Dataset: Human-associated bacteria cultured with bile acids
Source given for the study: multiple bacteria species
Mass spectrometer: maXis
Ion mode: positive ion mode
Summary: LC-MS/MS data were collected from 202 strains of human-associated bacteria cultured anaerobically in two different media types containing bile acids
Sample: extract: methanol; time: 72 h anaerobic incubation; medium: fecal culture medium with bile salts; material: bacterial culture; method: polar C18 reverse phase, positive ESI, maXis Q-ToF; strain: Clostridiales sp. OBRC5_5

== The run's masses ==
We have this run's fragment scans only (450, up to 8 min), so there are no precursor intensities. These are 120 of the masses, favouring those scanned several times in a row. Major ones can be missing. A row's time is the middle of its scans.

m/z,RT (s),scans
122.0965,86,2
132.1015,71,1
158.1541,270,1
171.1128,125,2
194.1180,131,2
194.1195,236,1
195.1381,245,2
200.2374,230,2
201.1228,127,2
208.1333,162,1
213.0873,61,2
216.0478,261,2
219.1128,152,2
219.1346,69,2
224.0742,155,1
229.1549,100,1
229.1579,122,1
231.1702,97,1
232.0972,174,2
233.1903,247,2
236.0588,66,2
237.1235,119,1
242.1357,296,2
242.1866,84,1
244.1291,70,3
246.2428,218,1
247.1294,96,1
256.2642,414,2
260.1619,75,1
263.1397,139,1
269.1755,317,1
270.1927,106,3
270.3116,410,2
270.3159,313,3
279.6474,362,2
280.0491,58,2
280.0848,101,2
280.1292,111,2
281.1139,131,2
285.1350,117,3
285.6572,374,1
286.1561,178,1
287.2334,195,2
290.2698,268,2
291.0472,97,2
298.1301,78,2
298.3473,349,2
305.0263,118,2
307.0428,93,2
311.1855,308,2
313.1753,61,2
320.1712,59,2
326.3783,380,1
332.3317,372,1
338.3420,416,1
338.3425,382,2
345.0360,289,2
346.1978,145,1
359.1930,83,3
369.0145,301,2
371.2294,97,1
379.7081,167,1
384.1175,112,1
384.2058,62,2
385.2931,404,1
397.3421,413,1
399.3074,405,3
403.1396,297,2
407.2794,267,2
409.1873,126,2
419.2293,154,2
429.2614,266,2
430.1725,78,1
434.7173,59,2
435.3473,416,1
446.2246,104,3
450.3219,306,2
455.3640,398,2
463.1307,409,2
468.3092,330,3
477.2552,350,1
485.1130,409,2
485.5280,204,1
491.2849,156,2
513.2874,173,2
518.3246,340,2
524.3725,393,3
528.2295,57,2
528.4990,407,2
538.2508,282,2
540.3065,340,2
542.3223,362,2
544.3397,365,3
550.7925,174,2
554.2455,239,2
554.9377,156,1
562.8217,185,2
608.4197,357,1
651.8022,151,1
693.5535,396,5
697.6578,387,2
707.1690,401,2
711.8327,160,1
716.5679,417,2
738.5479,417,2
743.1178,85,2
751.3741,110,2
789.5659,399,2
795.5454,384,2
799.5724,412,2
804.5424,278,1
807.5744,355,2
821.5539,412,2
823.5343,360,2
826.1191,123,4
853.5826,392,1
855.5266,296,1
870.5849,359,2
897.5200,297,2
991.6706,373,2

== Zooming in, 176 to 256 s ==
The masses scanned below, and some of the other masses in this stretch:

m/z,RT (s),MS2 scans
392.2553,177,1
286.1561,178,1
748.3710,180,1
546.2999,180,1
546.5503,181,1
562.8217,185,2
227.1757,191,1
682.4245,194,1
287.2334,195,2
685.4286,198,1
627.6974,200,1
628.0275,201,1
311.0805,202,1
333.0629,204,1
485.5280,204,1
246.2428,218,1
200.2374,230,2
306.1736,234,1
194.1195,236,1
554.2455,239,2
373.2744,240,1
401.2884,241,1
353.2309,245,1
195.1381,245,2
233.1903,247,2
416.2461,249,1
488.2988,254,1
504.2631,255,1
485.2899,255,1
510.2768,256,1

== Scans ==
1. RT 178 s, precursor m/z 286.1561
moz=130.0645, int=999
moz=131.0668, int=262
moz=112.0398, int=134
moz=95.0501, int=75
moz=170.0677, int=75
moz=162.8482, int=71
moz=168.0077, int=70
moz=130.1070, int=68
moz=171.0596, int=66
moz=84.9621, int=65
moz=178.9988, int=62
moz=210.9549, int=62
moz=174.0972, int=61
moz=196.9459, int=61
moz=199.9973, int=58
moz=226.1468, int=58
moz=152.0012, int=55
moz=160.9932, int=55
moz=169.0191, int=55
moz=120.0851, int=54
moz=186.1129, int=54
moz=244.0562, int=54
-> Ion C16H20N3O2+, likely [M+H]+ of C16H19N3O2; structure open. This scan alone may not settle the call.
Fragment ions:
  112.0398: C5H6NO2+
  130.0645: C9H8N+

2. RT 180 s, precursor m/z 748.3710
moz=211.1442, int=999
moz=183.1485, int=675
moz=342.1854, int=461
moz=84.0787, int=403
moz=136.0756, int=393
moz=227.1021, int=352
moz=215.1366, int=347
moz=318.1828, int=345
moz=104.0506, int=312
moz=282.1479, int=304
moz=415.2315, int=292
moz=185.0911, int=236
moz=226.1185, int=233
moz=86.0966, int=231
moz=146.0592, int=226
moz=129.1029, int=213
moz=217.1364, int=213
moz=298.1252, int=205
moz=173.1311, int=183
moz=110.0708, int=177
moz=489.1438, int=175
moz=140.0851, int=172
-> Tentative composition C35H54N7O9S+. This scan alone may not settle the call.
Fragment ions:
  86.0966: C5H12N+
  110.0708: C5H8N3+
  136.0756: C8H10NO+
  146.0592: C9H8NO+
  173.1311: C13H17+
  183.1485: C10H19N2O+
  185.0911: C8H13N2O3+
  211.1442: C11H19N2O2+
  217.1364: C10H21N2OS+
  226.1185: C10H16N3O3+
  227.1021: C10H15N2O4+
Ranked candidates for C35H53N7O9S [M+H]+:
  CSCCC(NC(=O)C(NC(=O)C(N)C(C)O)C(C)O)C(=O)N1CCCC1C(=O)NC(CC(C)C)C(=O)NC(Cc1c[nH]c2ccccc12)C(=O)O, p=0.16
  none of these, p=0.84

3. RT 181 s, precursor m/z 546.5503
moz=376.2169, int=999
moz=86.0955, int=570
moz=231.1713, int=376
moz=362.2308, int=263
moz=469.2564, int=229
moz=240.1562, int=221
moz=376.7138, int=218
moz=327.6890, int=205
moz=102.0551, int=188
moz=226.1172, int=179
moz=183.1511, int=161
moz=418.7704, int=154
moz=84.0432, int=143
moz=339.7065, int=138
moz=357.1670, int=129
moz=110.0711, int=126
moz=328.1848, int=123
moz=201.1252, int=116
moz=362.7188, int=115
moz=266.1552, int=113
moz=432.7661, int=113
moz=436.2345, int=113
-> By mass alone: 110.0711 C5H8N3+, 102.0551 C4H8NO2+, 86.0955 C5H12N+. Often a marker: 86.0955 (leucine or isoleucine immonium); isomers are possible.

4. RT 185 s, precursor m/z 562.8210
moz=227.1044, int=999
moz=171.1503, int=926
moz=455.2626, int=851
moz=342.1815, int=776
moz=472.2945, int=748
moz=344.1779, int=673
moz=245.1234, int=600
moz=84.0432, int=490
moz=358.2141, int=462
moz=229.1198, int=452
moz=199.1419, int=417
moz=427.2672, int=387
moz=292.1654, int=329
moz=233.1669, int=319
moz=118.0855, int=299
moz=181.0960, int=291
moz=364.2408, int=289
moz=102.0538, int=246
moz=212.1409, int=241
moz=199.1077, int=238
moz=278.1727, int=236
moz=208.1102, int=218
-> By mass alone: 118.0855 C5H12NO2+.

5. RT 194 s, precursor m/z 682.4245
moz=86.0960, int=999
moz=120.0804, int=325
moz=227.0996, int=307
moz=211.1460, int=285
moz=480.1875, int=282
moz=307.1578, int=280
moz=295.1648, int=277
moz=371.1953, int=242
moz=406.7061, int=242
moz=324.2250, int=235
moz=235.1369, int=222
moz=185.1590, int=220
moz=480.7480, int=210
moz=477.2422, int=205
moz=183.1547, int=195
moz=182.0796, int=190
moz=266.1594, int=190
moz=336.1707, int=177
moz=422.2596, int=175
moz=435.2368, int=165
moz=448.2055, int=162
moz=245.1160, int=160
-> By mass alone: 120.0804 C8H10N+, 86.0960 C5H12N+. Often a marker: 120.0804 (phenylalanine immonium), 86.0960 (leucine or isoleucine immonium); isomers are possible.

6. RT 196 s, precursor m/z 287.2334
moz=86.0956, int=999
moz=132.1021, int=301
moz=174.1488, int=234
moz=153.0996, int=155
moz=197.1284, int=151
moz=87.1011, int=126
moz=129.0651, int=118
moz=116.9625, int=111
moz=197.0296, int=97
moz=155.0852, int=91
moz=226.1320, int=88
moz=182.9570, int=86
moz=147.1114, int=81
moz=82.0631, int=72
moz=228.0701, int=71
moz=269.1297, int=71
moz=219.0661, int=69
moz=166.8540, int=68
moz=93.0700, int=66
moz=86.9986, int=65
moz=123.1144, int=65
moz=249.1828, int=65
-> Tentative composition C15H31N2O3+. Likely class: Carboxylic acids and derivatives.
Fragment ions:
  86.0956: C5H12N+
  93.0700: C7H9+
  129.0651: C5H9N2O2+
  132.1021: C6H14NO2+
  147.1114: C6H15N2O2+
  155.0852: C12H11+
  174.1488: C9H20NO2+
Ranked candidates for C15H30N2O3 [M+H]+:
  4-methyl-2-(octan-2-ylcarbamoylamino)pentanoic acid, CCCCCCC(C)NC(=O)NC(CC(C)C)C(=O)O, p=0.08
  CCC(C)C(NC(=O)NC(C)CCCC(C)C)C(=O)O, p=0.07
  4-methyl-2-(octylcarbamoylamino)pentanoic acid, CCCCCCCCNC(=O)NC(CC(C)C)C(=O)O, p=0.06
  none of these, p=0.79

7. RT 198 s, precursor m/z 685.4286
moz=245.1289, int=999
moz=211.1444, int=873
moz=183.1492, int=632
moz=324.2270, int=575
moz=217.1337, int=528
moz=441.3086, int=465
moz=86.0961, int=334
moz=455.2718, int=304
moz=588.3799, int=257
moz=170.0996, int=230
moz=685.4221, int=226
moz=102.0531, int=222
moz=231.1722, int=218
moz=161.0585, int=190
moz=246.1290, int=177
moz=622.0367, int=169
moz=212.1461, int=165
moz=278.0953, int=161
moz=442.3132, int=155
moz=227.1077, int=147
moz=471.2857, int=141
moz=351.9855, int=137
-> Tentative composition C36H57N6O7+.
Fragment ions:
  86.0961: C5H12N+
  161.0585: C10H9O2+
  183.1492: C10H19N2O+
  217.1337: C13H17N2O+
  231.1722: C14H21N3+•
  278.0953: C21H12N+
  324.2270: C17H30N3O3+
  441.3086: C27H41N2O3+
  471.2857: C27H39N2O5+
  685.4221: C36H57N6O7+ precursor
Ranked candidates for C36H56N6O7 [M+H]+:
  CCC(C)C(NC(=O)C(NC(=O)C1CCCN1C(=O)C(Cc1ccccc1)NC(=O)C1CCCN1)C(C)CC)C(=O)NC(C(=O)O)C(C)C, p=0.15
  CCC(C)C(N)C(=O)N1CCCC1C(=O)NC(Cc1ccccc1)C(=O)N1CCCC1C(=O)NC(CC(C)C)C(=O)NC(C(=O)O)C(C)C (in silico), p=0.03
  none of these, p=0.82

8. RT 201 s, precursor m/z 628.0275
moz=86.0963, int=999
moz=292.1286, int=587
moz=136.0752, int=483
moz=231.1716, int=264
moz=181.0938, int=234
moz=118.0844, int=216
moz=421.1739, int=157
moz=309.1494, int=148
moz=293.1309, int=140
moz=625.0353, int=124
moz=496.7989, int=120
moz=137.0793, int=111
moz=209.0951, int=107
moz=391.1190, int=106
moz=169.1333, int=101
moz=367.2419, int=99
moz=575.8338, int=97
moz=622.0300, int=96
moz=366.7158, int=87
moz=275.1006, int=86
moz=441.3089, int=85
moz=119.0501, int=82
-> By mass alone: 169.1333 C9H17N2O+, 136.0752 C8H10NO+, 86.0963 C5H12N+. Often a marker: 136.0752 (tyrosine immonium), 86.0963 (leucine or isoleucine immonium); isomers are possible.

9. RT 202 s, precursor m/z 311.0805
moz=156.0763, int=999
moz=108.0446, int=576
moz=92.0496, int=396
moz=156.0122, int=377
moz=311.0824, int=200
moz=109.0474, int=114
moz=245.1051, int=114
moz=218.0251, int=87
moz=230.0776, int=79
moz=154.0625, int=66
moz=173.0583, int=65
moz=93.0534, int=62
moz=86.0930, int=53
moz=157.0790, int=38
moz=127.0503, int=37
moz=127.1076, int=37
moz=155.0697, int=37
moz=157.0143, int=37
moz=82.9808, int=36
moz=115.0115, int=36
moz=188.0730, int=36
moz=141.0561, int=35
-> [M+H]+ of C12H14N4O4S. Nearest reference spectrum Sulfadimethoxine, COc1cc(NS(=O)(=O)c2ccc(N)cc2)nc(OC)n1; the fit is partial, so an isomer is as likely. Alternative with the same formula: Sulfadoxine (COc1ncnc(NS(=O)(=O)c2ccc(N)cc2)c1OC). Compound class: Benzene and substituted derivatives.
Fragment ions:
  92.0496: C6H6N+
  108.0446: C6H6NO+
  127.0503: C5H7N2O2+
  155.0697: C8H11O3+
  156.0763: C6H10N3O2+
  311.0824: C12H15N4O4S+ precursor

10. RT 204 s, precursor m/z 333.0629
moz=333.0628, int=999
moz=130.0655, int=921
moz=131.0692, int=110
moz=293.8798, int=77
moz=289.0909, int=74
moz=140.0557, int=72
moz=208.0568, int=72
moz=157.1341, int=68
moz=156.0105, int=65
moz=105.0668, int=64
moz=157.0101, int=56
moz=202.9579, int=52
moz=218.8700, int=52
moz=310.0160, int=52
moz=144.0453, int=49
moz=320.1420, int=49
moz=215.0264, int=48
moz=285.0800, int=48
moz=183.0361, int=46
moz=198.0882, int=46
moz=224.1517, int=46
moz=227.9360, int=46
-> Comes out with scan 9, and the two masses fit one molecule, C12H14N4O4S, as [M+H]+ there and [M+Na]+ here. [M+Na]+ of C12H14N4O4S; best candidate, uncertain: Sulfadimethoxine, COc1cc(NS(=O)(=O)c2ccc(N)cc2)nc(OC)n1. Likely class: Benzene and substituted derivatives. This ion alone may not settle the call.
Fragment ions:
  130.0655: C9H8N+
  156.0105: C6H6NO2S+
  183.0361: C5H8N2NaO4+
  198.0882: C11H13NNaO+
  208.0568: C8H11NNaO4+
  215.0264: C11H7N2OS+
  289.0909: C11H14N4NaO4+ (CS lost)
  333.0628: C12H14N4NaO4S+ precursor

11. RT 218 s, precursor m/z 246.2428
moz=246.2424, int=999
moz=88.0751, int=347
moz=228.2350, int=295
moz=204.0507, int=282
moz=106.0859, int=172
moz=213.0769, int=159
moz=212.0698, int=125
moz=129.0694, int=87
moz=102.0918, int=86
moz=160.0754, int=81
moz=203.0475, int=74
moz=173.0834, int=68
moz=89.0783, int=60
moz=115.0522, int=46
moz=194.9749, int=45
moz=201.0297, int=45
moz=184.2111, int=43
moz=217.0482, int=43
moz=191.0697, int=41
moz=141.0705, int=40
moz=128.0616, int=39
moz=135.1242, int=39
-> Composition C14H32NO2+; not identified further.

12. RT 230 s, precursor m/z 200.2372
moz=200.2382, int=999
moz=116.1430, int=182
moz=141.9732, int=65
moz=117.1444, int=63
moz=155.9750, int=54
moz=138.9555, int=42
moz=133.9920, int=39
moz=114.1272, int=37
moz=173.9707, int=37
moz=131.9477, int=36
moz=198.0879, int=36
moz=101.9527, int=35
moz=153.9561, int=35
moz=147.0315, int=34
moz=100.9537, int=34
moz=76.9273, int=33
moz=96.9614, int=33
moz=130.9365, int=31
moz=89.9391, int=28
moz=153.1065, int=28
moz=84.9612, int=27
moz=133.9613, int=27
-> By mass alone: 116.1430 C7H18N+, 114.1272 C7H16N+.

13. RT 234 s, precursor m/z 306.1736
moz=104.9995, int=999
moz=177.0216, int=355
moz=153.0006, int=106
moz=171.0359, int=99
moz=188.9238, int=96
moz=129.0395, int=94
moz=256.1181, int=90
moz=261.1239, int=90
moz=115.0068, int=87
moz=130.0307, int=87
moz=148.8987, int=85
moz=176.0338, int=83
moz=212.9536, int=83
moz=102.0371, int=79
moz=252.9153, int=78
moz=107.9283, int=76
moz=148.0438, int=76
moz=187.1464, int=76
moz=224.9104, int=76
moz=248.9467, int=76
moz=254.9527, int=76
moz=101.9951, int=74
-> Tentative composition C14H28NO4S+.
Fragment ions:
  102.0371: C4H8NS+
  104.9995: C3H5O2S+
  130.0307: C5H8NOS+
  153.0006: C7H5O2S+
  177.0216: C6H9O4S+

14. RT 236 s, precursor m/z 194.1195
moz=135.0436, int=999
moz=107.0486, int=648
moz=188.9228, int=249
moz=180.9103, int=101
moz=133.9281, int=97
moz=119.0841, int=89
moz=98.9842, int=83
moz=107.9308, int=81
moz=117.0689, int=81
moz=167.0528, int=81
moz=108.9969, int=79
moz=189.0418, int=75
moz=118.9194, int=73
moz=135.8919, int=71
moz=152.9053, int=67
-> Not annotated.

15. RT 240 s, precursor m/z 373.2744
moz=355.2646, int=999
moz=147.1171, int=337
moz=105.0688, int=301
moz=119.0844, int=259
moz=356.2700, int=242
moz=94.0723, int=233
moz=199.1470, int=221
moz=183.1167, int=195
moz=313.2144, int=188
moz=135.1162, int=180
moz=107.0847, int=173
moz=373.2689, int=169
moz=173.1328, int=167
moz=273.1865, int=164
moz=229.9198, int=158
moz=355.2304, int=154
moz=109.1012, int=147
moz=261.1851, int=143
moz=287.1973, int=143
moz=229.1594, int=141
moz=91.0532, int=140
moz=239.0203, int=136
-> Composition C24H37O3+; not identified further.

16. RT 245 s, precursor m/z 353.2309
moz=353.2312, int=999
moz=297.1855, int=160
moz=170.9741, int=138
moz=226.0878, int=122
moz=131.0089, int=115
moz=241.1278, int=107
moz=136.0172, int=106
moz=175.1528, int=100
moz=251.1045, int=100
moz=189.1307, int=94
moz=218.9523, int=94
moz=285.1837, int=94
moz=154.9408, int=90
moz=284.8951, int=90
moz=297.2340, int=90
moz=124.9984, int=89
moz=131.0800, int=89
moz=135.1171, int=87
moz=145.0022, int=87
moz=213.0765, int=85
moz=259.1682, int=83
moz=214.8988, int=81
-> Tentative composition C20H33O5+. This scan alone may not settle the call.

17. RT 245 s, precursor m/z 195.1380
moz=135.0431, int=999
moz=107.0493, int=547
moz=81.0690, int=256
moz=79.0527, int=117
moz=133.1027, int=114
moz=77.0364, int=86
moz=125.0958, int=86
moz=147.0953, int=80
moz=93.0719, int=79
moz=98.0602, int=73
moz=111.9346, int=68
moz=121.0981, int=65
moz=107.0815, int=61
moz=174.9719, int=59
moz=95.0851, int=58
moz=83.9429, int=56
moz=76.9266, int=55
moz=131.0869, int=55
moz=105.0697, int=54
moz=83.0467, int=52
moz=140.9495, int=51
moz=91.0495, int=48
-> Ion C12H19O2+, likely [M+H]+ of C12H18O2; structure open. Much of the strong signal is not assigned to this ion.

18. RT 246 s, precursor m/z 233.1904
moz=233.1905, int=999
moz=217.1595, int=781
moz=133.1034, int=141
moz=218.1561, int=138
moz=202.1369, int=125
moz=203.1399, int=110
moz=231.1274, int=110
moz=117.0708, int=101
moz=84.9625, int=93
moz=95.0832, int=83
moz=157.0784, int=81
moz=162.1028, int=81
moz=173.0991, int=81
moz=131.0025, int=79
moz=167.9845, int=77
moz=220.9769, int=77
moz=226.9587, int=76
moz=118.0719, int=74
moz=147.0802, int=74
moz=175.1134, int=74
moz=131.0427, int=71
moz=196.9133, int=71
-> Composition C16H25O+; not identified further. This scan alone may not settle the call.

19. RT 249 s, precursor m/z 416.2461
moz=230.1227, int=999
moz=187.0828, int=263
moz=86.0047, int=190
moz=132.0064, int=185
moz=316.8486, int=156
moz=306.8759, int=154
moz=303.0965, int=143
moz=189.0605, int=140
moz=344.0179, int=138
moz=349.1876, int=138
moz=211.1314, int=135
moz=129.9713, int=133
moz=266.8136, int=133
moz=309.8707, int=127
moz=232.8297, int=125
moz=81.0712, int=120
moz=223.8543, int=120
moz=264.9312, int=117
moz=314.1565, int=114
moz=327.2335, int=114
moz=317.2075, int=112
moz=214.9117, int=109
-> Not annotated.

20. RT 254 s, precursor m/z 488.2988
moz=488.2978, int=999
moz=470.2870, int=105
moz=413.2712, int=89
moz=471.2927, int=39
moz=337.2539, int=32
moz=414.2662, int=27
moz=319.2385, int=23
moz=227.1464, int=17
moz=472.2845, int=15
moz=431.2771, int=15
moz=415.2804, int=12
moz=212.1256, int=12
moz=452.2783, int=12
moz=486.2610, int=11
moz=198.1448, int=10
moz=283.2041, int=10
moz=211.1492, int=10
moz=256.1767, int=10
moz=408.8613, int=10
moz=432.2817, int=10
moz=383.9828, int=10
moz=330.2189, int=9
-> Ion C26H43NNaO6+, likely [M+Na]+ of C26H43NO6; structure open. Likely class: Steroids and steroid derivatives.
Fragment ions:
  198.1448: C9H21NNaO2+
  212.1256: C9H19NNaO3+
  283.2041: C20H27O+
  415.2804: C24H40NaO4+ (C2H3NO2 lost)
  470.2870: C26H41NNaO5+ (H2O lost)
  488.2978: C26H43NNaO6+ precursor
Ranked candidates for C26H43NO6 [M+Na]+:
  CNC(=O)OC1CCC2(C)C(C1)CC(O)C1C2CC(O)C2(C)C(C(C)CCC(=O)O)CCC12, p=0.05
  CC(CCC(=O)NCC(=O)O)C1CCC2C3CC(O)C4CC(O)CCC4(C)C3CC(O)C12C, p=0.03
  glycocholic acid, CC(CCC(=O)NCC(=O)O)C1CCC2C3C(O)CC4CC(O)CCC4(C)C3CC(O)C12C, p=0.03
  none of these, p=0.89

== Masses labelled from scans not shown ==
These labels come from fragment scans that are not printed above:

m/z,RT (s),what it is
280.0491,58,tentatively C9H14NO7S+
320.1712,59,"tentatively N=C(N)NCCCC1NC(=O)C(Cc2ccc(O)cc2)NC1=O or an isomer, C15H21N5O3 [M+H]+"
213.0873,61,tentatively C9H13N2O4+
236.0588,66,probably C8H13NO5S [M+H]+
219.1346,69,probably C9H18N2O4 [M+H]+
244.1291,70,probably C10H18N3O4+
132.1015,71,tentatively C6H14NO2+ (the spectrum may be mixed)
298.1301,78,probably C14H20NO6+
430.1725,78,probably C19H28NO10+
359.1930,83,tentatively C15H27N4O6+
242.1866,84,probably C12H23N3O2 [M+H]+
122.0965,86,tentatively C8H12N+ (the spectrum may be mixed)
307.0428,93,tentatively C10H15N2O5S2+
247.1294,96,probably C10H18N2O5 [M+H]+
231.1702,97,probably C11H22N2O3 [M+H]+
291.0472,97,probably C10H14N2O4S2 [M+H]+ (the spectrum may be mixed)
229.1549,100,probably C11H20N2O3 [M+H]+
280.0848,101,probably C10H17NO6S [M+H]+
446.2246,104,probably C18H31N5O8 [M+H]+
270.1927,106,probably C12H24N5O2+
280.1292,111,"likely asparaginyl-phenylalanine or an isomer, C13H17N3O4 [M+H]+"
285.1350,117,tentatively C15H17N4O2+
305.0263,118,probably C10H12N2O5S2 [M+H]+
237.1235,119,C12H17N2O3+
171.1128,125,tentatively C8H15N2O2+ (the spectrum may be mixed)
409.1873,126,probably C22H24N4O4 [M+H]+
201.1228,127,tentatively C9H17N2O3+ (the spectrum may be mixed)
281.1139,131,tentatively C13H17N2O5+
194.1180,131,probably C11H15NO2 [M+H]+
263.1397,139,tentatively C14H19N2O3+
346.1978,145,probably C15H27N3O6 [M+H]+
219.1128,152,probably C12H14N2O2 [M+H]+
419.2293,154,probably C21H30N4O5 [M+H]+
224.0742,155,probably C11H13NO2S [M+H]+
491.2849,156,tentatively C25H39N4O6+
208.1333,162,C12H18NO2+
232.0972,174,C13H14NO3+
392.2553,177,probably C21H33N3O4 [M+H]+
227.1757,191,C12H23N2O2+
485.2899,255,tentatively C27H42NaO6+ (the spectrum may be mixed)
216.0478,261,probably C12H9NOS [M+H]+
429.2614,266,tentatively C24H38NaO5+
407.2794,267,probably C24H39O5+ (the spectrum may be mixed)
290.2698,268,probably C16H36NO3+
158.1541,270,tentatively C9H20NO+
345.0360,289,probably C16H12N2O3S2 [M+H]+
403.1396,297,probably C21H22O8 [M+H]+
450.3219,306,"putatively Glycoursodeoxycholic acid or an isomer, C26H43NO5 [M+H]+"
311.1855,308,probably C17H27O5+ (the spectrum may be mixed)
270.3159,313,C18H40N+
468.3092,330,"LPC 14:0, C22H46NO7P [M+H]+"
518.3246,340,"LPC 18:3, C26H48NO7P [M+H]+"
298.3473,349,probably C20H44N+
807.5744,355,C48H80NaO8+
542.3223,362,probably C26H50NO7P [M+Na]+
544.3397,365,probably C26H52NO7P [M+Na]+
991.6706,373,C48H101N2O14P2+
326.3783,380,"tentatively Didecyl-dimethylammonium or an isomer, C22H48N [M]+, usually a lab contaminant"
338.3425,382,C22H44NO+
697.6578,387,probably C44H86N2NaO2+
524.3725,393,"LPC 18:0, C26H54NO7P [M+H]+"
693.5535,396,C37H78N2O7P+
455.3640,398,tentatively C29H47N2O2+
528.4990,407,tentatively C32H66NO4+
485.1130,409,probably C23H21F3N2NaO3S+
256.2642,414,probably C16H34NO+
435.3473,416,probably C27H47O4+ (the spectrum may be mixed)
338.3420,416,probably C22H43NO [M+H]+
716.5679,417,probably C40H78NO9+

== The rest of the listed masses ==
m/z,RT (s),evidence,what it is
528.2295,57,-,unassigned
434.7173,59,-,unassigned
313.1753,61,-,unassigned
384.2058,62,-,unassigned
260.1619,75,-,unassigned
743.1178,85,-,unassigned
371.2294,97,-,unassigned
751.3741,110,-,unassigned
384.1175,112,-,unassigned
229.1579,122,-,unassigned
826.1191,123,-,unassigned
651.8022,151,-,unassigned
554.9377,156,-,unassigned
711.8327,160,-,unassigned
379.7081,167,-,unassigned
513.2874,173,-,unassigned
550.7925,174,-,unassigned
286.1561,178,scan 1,probably C16H19N3O2 [M+H]+
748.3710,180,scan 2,tentatively C35H54N7O9S+
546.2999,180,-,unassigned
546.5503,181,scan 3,unassigned
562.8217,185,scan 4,unassigned
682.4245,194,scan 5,unassigned
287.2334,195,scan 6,tentatively C15H31N2O3+
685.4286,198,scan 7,tentatively C36H57N6O7+
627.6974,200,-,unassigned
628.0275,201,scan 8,unassigned
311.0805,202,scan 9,"tentatively Sulfadimethoxine or an isomer, C12H14N4O4S [M+H]+, often an added standard"
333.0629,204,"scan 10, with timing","probably [M+Na]+ of the molecule that gives 311.0805 (tentatively Sulfadimethoxine or an isomer), often an added standard"
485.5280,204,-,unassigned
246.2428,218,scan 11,probably C14H32NO2+
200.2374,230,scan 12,unassigned
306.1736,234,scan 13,tentatively C14H28NO4S+
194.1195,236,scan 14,unassigned
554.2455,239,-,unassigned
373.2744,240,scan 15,probably C24H37O3+
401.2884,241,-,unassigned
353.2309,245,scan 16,tentatively C20H33O5+
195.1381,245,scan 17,probably C12H18O2 [M+H]+ (the spectrum may be mixed)
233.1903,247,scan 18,probably C16H25O+
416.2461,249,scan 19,unassigned
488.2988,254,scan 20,probably C26H43NO6 [M+Na]+
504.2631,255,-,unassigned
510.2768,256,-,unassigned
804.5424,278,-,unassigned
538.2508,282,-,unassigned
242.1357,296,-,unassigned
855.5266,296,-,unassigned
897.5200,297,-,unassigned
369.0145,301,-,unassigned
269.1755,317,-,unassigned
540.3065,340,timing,probably [M+Na]+ of the molecule that gives 518.3246 (LPC 18:3)
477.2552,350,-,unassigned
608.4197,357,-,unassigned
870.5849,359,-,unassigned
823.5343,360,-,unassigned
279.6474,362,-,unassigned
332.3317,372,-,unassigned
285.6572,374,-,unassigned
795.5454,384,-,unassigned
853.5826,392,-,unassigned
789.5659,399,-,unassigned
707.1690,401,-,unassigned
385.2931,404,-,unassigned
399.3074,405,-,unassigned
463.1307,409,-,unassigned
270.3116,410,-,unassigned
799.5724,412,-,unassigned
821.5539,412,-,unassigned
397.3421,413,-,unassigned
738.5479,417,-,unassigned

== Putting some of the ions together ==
- At 202 s, 2 masses probably come from one molecule, tentatively Sulfadimethoxine or an isomer (C12H14N4O4S), often an added standard: 311.0805 [M+H]+ and 333.0629 [M+Na]+.
- At 340 s, 2 masses probably come from one molecule, LPC 18:3 (C26H48NO7P): 518.3246 [M+H]+ and 540.3065 [M+Na]+.